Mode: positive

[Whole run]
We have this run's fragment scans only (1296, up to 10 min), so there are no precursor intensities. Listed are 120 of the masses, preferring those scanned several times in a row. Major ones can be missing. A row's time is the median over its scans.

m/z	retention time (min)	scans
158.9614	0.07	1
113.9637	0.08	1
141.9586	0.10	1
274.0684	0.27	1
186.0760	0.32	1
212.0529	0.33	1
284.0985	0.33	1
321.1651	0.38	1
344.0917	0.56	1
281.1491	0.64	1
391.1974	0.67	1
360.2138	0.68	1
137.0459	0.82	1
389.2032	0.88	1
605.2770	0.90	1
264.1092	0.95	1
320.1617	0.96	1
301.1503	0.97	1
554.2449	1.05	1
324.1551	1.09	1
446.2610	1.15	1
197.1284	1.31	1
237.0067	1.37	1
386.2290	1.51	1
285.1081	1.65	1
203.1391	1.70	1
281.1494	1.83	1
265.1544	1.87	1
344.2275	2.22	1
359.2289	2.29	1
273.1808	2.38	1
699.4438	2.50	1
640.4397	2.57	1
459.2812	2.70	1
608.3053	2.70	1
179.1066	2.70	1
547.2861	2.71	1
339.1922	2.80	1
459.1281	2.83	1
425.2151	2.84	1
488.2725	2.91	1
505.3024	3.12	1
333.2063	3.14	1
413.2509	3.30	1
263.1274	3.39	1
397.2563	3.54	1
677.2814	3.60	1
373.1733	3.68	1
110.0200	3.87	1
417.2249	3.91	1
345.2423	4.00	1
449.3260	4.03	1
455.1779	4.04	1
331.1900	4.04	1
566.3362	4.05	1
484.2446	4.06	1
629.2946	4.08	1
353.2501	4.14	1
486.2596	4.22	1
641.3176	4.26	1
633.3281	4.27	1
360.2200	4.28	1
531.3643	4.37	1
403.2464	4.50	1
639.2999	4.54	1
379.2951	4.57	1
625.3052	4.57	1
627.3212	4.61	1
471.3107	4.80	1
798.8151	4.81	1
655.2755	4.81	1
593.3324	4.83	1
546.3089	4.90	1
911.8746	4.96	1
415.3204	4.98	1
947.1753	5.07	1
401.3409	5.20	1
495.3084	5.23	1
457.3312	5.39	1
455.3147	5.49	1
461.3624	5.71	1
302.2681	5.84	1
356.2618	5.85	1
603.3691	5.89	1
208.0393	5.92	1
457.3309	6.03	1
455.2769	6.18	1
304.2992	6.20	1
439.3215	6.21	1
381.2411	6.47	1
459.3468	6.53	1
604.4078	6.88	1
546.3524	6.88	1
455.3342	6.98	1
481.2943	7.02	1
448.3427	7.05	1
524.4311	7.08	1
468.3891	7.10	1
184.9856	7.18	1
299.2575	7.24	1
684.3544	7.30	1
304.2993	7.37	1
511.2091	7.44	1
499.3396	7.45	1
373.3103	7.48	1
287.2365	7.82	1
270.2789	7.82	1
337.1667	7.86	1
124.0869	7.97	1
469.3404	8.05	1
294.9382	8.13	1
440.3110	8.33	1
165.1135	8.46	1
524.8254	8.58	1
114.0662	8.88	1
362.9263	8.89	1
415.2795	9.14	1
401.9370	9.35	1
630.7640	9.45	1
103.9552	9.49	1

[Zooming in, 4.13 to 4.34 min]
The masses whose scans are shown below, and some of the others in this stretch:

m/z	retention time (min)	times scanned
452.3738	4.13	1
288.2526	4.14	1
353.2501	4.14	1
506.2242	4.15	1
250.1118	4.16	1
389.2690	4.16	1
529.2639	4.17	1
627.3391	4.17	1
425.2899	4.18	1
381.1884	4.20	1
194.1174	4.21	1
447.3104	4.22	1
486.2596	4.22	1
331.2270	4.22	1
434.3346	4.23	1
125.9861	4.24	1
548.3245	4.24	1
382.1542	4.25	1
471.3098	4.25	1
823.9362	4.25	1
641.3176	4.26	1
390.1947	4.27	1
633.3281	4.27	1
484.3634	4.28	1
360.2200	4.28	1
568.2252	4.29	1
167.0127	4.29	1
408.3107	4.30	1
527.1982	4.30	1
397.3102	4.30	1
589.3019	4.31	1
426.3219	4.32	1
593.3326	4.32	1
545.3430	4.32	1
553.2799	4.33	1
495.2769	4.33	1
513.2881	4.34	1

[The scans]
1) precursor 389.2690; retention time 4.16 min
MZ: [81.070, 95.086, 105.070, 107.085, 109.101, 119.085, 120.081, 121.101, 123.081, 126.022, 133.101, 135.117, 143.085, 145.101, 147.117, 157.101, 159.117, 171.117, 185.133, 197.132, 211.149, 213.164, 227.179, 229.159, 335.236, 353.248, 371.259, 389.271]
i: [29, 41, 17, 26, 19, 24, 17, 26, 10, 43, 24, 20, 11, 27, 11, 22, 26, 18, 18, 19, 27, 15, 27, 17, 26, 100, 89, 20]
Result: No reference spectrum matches. No formula scored well. Mass differences fit H2O to 371.259, 2 H2O to 353.248. Low-mass fragments fit 171.117 C13H15+, 159.117 C12H15+, 157.101 C12H13+, 147.117 C11H15+, 145.101 C11H13+, 143.085 C11H11+, 135.117 C10H15+, 133.101 C10H13+, 123.081 C8H11O+, 121.101 C9H13+, 120.081 C8H10N+, 119.085 C9H11+, 109.101 C8H13+, 107.085 C8H11+, 105.070 C8H9+, 95.086 C7H11+, 81.070 C6H9+. Commonly read as 120.081 (phenylalanine immonium), though other structures fit.

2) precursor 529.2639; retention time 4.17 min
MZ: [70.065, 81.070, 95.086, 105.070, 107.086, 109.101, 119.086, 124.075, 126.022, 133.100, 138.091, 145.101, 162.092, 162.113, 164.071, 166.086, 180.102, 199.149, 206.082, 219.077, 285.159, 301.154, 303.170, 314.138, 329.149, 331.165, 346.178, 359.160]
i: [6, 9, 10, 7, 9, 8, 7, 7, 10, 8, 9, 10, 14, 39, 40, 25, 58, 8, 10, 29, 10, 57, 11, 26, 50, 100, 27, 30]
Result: Tentative composition C26H41O11+. This spectrum alone may not be enough to confirm it. Some main peaks are unassigned, so the spectrum may be mixed.

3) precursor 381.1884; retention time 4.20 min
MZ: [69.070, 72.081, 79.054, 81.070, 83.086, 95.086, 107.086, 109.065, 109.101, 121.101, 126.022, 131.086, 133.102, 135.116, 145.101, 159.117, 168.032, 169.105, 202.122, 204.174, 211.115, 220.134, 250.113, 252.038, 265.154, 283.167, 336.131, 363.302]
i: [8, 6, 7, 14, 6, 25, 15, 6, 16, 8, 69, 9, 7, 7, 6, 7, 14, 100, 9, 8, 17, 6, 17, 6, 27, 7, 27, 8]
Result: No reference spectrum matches. Candidate ion formulas, none certain: C16H33N2O4S2+, score 0.10. Mass differences fit C2H7N to 336.131. Low-mass fragments fit 159.117 C12H15+, 145.101 C11H13+, 135.116 C10H15+, 133.102 C10H13+, 131.086 C10H11+, 121.101 C9H13+, 109.101 C8H13+, 109.065 C7H9O+, 107.086 C8H11+, 95.086 C7H11+, 83.086 C6H11+, 81.070 C6H9+, 79.054 C6H7+, 72.081 C4H10N+, 69.070 C5H9+.

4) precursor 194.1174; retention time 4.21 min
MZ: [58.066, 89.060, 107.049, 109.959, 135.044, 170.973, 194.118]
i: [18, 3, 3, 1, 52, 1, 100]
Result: [M]+ of C11H16NO2; best candidate, uncertain: (4-carboxyphenyl)methyl-trimethylazanium, C[N+](C)(C)Cc1ccc(C(=O)O)cc1.
Chance of each structure for C11H16NO2 [M]+:
  (4-carboxyphenyl)methyl-trimethylazanium, C[N+](C)(C)Cc1ccc(C(=O)O)cc1: 57%
  (3-carboxyphenyl)methyl-trimethylazanium, C[N+](C)(C)Cc1cccc(C(=O)O)c1: 6%
  other: 37%
Peaks:
  58.066 = C3H8N+
  107.049 = C7H7O+ (loss of C4H9NO)
  135.044 = C8H7O2+ (loss of C3H9N)
  194.118 = C11H16NO2+ precursor

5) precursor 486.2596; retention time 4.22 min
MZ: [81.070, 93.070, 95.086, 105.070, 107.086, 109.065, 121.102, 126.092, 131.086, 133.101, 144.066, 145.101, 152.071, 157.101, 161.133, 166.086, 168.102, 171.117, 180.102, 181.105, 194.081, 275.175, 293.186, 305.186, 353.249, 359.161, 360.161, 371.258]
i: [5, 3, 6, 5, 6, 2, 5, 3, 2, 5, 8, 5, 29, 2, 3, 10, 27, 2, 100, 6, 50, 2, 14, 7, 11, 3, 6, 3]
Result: C26H36N3O6+; most likely C26H35N3O6 as [M+H]+. No structure assigned.
Chance of each structure for C26H35N3O6 [M+H]+:
  CCC1C(=O)NC(Cc2[nH]c(Cc3[nH]c(C=O)c(C)c3CCC(=O)O)c(CCC(=O)O)c2C)C1C (in silico): 12%
  other: 88%
Peaks:
  81.070 = C6H9+
  95.086 = C7H11+
  105.070 = C8H9+
  107.086 = C8H11+
  121.102 = C9H13+
  133.101 = C10H13+
  144.066 = C6H10NO3+
  145.101 = C11H13+
  152.071 = C8H10NO2+
  166.086 = C9H12NO2+
  168.102 = C9H14NO2+
  180.102 = C10H14NO2+
  194.081 = C10H12NO3+
  293.186 = C16H25N2O3+
  305.186 = C17H25N2O3+
  353.249 = C24H33O2+
  360.161 = C23H22NO3+

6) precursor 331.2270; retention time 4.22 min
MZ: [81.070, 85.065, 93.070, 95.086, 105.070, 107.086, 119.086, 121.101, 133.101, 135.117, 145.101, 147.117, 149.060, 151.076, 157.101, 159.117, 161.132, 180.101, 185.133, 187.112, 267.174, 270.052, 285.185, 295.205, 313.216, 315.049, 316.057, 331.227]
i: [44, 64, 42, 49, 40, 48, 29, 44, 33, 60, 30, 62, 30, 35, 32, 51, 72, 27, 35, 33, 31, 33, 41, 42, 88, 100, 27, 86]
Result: C21H31O3+; most likely C21H30O3 as [M+H]+. No structure assigned.
Chance of each structure for C21H30O3 [M+H]+:
  CC(=O)C1CCC2C3CCC4CC(=O)C(=O)CC4(C)C3CCC12C: 7%
  CC1OC(=O)C23CCC4C(CC=C5CC(O)CCC54C)C2CCC13: 7%
  CC(=O)C1CCC2C3CC(=O)C4CC(=O)CCC4(C)C3CCC12C: 5%
  CC(=O)C1CCC2C3CCC4CC5CCC4(C)C3(O5)C(=O)CC12C: 4%
  other: 77%
Peaks:
  81.070 = C6H9+
  85.065 = C5H9O+
  93.070 = C7H9+
  95.086 = C7H11+
  105.070 = C8H9+
  107.086 = C8H11+
  119.086 = C9H11+
  121.101 = C9H13+
  133.101 = C10H13+
  135.117 = C10H15+
  145.101 = C11H13+
  147.117 = C11H15+
  149.060 = C9H9O2+
  151.076 = C9H11O2+
  157.101 = C12H13+
  159.117 = C12H15+
  161.132 = C12H17+
  185.133 = C14H17+
  187.112 = C13H15O+
  267.174 = C19H23O+
  285.185 = C19H25O2+ (loss of C2H6O)
  295.205 = C21H27O+ (loss of 2 H2O)
  313.216 = C21H29O2+ (loss of H2O)
  331.227 = C21H31O3+ precursor

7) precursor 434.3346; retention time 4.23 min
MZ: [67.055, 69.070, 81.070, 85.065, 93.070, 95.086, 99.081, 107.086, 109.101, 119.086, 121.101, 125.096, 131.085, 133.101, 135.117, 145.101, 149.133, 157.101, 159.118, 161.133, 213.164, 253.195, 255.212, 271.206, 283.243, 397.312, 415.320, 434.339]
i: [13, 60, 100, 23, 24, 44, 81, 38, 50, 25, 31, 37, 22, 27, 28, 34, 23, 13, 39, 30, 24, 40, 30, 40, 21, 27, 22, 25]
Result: Tentative composition C27H45O4+. What was isolated is the M+1 isotope of that ion.

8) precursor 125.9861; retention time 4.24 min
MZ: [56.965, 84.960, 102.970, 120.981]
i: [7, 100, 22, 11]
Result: Likely calcium adduct ion: CaC3H4NO2+.

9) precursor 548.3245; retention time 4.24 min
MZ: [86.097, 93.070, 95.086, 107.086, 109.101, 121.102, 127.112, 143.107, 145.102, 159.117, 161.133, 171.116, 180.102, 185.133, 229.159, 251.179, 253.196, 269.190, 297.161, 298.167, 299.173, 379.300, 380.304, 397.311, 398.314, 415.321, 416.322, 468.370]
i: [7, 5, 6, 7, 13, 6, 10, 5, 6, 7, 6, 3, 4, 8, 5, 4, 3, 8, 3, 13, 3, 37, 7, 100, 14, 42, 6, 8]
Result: Tentative composition C27H50NO8S+.

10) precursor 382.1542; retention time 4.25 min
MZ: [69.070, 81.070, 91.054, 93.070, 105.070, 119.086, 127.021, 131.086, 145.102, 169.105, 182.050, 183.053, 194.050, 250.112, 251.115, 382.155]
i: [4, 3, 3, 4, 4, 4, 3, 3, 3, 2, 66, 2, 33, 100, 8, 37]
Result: Likely CSc1nc(NCC=C(C)C)c2ncn(C3OC(CO)C(O)C3O)c2n1 (C16H23N5O4S, [M+H]+). Class: Purine nucleosides.
Chance of each structure for C16H23N5O4S [M+H]+:
  CSc1nc(NCC=C(C)C)c2ncn(C3OC(CO)C(O)C3O)c2n1: 74%
  other: 26%
Peaks:
  182.050 = C6H8N5S+
  194.050 = C7H8N5S+
  250.112 = C11H16N5S+ (piece *n1cnc2c(NCC=C(C)C)nc(SC)nc21)
  382.155 = C16H24N5O4S+ precursor

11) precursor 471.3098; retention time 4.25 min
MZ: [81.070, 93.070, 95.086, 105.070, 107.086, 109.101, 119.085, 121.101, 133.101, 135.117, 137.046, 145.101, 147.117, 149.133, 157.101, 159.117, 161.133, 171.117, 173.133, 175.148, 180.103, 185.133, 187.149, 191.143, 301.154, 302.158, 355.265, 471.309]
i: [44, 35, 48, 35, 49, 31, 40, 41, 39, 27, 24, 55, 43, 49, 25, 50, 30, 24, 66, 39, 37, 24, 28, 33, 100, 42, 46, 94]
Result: C29H43O5+; most likely C29H42O5 as [M+H]+. No structure assigned. A better scan would help confirm this.
Peaks:
  81.070 = C6H9+
  93.070 = C7H9+
  95.086 = C7H11+
  105.070 = C8H9+
  107.086 = C8H11+
  109.101 = C8H13+
  119.085 = C9H11+
  121.101 = C9H13+
  133.101 = C10H13+
  135.117 = C10H15+
  145.101 = C11H13+
  147.117 = C11H15+
  149.133 = C11H17+
  157.101 = C12H13+
  159.117 = C12H15+
  161.133 = C12H17+
  171.117 = C13H15+
  173.133 = C13H17+
  175.148 = C13H19+
  185.133 = C14H17+
  187.149 = C14H19+
  191.143 = C13H19O+
  471.309 = C29H43O5+ precursor

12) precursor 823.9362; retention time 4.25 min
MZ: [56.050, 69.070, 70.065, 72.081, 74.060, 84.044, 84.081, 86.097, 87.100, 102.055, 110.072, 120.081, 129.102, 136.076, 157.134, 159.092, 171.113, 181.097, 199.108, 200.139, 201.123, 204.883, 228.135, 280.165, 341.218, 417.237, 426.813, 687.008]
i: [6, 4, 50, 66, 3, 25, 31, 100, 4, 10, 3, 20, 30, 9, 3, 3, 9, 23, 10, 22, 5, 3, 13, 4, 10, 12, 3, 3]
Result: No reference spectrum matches. No formula scored well. Low-mass fragments fit 171.113 C8H15N2O2+, 136.076 C8H10NO+, 129.102 C6H13N2O+, 120.081 C8H10N+, 102.055 C4H8NO2+, 86.097 C5H12N+, 84.081 C5H10N+, 84.044 C4H6NO+, 72.081 C4H10N+, 70.065 C4H8N+, 56.050 C3H6N+. Commonly read as 120.081 (phenylalanine immonium), 86.097 (leucine or isoleucine immonium), 84.081 (lysine or pipecolate immonium), though other structures fit.

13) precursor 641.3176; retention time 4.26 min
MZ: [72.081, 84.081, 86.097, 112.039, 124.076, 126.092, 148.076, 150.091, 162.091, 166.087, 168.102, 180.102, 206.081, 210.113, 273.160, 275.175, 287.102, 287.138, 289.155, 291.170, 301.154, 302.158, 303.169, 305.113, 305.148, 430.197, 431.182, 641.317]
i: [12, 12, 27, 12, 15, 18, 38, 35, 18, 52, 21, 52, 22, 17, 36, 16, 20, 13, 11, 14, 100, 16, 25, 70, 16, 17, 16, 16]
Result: Tentative composition C33H45N4O9+. Another ion of the same compound would help confirm this.
Peaks:
  72.081 = C4H10N+
  84.081 = C5H10N+
  86.097 = C5H12N+
  112.039 = C5H6NO2+
  124.076 = C7H10NO+
  126.092 = C7H12NO+
  148.076 = C9H10NO+
  150.091 = C9H12NO+
  162.091 = C10H12NO+
  166.087 = C9H12NO2+
  168.102 = C9H14NO2+
  180.102 = C10H14NO2+
  206.081 = C11H12NO3+
  210.113 = C11H16NO3+
  273.160 = C16H21N2O2+
  275.175 = C16H23N2O2+
  287.102 = C15H15N2O4+
  287.138 = C16H19N2O3+
  289.155 = C16H21N2O3+
  291.170 = C16H23N2O3+
  301.154 = C17H21N2O3+
  305.113 = C15H17N2O5+
  305.148 = C16H21N2O4+
  430.197 = C22H28N3O6+
  431.182 = C22H27N2O7+
  641.317 = C33H45N4O9+ precursor

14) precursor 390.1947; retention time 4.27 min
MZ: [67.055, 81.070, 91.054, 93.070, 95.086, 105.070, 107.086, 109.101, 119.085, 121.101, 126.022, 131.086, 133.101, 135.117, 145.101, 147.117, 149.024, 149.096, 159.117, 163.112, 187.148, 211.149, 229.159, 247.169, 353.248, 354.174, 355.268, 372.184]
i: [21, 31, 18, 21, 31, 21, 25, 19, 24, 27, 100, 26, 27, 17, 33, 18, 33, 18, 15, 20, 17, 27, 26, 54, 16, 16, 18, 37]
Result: Tentative composition C18H32NO6S+.
Peaks:
  67.055 = C5H7+
  81.070 = C6H9+
  91.054 = C7H7+
  93.070 = C7H9+
  95.086 = C7H11+
  105.070 = C8H9+
  107.086 = C8H11+
  109.101 = C8H13+
  119.085 = C9H11+
  121.101 = C9H13+
  126.022 = C2H8NO3S+
  131.086 = C10H11+
  133.101 = C10H13+
  135.117 = C10H15+
  145.101 = C11H13+
  147.117 = C11H15+
  149.024 = C8H5O3+
  149.096 = C10H13O+
  159.117 = C12H15+
  163.112 = C11H15O+
  187.148 = C14H19+
  211.149 = C16H19+
  229.159 = C16H21O+
  247.169 = C16H23O2+
  354.174 = C18H28NO4S+ (loss of 2 H2O)
  372.184 = C18H30NO5S+ (loss of H2O)

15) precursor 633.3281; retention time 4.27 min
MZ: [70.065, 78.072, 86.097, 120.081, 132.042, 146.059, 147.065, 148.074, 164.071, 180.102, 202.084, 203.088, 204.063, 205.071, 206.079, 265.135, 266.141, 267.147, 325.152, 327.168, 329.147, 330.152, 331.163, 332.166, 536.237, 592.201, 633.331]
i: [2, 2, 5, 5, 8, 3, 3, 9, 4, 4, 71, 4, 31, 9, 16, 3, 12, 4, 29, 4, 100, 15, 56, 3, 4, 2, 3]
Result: Tentative composition C33H46N4NaO7+. Another ion of the same compound would help confirm this.
Peaks:
  86.097 = C5H12N+
  120.081 = C8H10N+
  132.042 = C6H7NNaO+
  148.074 = C7H11NNaO+
  180.102 = C10H14NO2+
  202.084 = C10H13NNaO2+
  204.063 = C9H11NNaO3+
  206.079 = C9H13NNaO3+
  266.141 = C17H18N2O+•
  331.163 = C16H24N2NaO4+
  633.331 = C33H46N4NaO7+ precursor

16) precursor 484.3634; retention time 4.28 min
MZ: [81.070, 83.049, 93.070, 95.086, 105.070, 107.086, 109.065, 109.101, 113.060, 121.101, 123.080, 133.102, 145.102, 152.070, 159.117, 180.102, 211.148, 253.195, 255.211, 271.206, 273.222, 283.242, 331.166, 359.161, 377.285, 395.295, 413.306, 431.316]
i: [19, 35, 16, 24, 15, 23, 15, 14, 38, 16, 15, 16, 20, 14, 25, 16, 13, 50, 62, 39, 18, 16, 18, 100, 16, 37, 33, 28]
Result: C27H50NO6+; most likely C27H46O6 as [M+NH4]+. No structure assigned. Class: Steroids and steroid derivatives.
Peaks:
  81.070 = C6H9+
  83.049 = C5H7O+
  93.070 = C7H9+
  95.086 = C7H11+
  105.070 = C8H9+
  107.086 = C8H11+
  109.065 = C7H9O+
  109.101 = C8H13+
  113.060 = C6H9O2+
  121.101 = C9H13+
  123.080 = C8H11O+
  133.102 = C10H13+
  145.102 = C11H13+
  152.070 = C8H10NO2+
  159.117 = C12H15+
  180.102 = C10H14NO2+
  211.148 = C16H19+
  253.195 = C19H25+
  255.211 = C19H27+
  395.295 = C27H39O2+
  413.306 = C27H41O3+
  431.316 = C27H43O4+ (loss of 2 H2O + NH3)

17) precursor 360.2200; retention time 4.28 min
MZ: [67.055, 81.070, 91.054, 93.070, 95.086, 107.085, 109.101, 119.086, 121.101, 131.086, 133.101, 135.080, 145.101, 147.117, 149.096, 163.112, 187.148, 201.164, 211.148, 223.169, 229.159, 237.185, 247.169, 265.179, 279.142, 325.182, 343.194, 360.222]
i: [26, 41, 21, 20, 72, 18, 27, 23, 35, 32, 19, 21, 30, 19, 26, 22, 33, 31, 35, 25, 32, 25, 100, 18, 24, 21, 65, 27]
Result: Tentative composition C18H34NO4S+.
Peaks:
  67.055 = C5H7+
  81.070 = C6H9+
  91.054 = C7H7+
  93.070 = C7H9+
  95.086 = C7H11+
  107.085 = C8H11+
  109.101 = C8H13+
  119.086 = C9H11+
  121.101 = C9H13+
  131.086 = C10H11+
  133.101 = C10H13+
  135.080 = C9H11O+
  145.101 = C11H13+
  147.117 = C11H15+
  149.096 = C10H13O+
  163.112 = C11H15O+
  187.148 = C14H19+
  201.164 = C15H21+
  211.148 = C16H19+
  223.169 = C14H23O2+
  229.159 = C16H21O+
  237.185 = C15H25O2+
  247.169 = C16H23O2+
  265.179 = C16H25O3+
  279.142 = C16H23O2S+
  343.194 = C18H31O4S+ (loss of NH3)
  360.222 = C18H34NO4S+ precursor

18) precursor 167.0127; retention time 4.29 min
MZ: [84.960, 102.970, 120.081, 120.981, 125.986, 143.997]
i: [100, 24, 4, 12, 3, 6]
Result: Reads as inorganic or metal-containing ion.

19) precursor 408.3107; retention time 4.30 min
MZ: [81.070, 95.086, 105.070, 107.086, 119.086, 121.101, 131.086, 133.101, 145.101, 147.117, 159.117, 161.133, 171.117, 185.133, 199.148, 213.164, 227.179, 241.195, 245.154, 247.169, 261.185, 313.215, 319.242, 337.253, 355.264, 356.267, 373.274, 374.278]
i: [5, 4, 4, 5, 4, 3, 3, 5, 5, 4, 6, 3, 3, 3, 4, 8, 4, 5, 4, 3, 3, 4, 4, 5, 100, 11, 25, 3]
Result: Tentatively 7alpha-hydroxy-3-oxo-5beta-cholan-24-oate, CC(CCC(=O)O)C1CCC2C3C(O)CC4CC(=O)CCC4(C)C3CCC12C or a related isomer (C24H38O4, [M+NH4]+). Class: Steroids and steroid derivatives.
Peaks:
  81.070 = C6H9+
  95.086 = C7H11+
  105.070 = C8H9+
  107.086 = C8H11+
  119.086 = C9H11+
  133.101 = C10H13+
  145.101 = C11H13+
  159.117 = C12H15+
  199.148 = C15H19+
  213.164 = C16H21+
  319.242 = C24H31+
  337.253 = C24H33O+
  355.264 = C24H35O2+ (loss of 2 H2O + NH3)
  373.274 = C24H37O3+ (loss of H2O + NH3)

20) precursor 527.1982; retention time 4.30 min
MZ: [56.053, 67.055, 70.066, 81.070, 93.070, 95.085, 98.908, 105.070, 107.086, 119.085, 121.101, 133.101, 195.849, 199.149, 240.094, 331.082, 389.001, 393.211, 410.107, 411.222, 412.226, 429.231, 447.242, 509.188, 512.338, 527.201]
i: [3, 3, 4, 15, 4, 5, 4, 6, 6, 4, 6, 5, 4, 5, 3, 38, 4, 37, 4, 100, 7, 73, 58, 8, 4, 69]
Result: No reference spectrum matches. No formula scored well. Mass differences fit SO3 to 447.242. Low-mass fragments fit 133.101 C10H13+, 121.101 C9H13+, 107.086 C8H11+, 105.070 C8H9+, 81.070 C6H9+.

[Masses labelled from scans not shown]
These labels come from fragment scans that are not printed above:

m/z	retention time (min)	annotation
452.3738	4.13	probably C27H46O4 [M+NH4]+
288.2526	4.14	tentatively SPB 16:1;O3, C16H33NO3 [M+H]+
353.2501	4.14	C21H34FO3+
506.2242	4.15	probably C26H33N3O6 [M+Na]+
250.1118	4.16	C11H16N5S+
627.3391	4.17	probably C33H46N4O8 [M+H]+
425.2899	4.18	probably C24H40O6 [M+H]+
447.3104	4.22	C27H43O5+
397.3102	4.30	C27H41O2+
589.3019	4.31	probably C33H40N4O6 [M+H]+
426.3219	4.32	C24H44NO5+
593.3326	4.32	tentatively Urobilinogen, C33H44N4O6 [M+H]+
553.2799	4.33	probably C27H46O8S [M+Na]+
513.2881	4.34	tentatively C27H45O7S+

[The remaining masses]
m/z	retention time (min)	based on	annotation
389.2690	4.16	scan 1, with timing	probably [M+H-2H2O]+ of the molecule that gives 425.2899 (C24H40O6)
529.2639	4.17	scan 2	tentatively C26H41O11+ (the spectrum may be mixed)
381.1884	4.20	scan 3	no label
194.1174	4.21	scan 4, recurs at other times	tentatively (4-carboxyphenyl)methyl-trimethylazanium, C11H16NO2 [M]+, usually a lab contaminant (perhaps background, or a peak's tail)
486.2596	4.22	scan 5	probably C26H35N3O6 [M+H]+
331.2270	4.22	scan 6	probably C21H30O3 [M+H]+
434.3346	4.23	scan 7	perhaps an isotope peak of C27H45O4+
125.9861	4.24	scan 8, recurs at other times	probably a calcium adduct ion (perhaps background, or a peak's tail)
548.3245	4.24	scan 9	tentatively C27H50NO8S+
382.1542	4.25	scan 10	likely CSc1nc(NCC=C(C)C)c2ncn(C3OC(CO)C(O)C3O)c2n1, C16H23N5O4S [M+H]+
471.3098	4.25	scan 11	probably C29H42O5 [M+H]+
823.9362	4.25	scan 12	no label
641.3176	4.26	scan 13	tentatively C33H45N4O9+
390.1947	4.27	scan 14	tentatively C18H32NO6S+
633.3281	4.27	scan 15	tentatively C33H46N4NaO7+
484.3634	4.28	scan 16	probably C27H46O6 [M+NH4]+
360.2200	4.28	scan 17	tentatively C18H34NO4S+
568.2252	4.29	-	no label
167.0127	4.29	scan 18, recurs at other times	probably an inorganic or metal-containing ion (perhaps background, or a peak's tail)
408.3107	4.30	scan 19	tentatively 7alpha-hydroxy-3-oxo-5beta-cholan-24-oate or an isomer, C24H38O4 [M+NH4]+
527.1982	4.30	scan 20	no label
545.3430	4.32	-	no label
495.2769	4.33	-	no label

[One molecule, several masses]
- At 4.18 min, 2 masses probably come from one molecule, C24H40O6: 425.2899 [M+H]+ and 389.2690 [M+H-2H2O]+.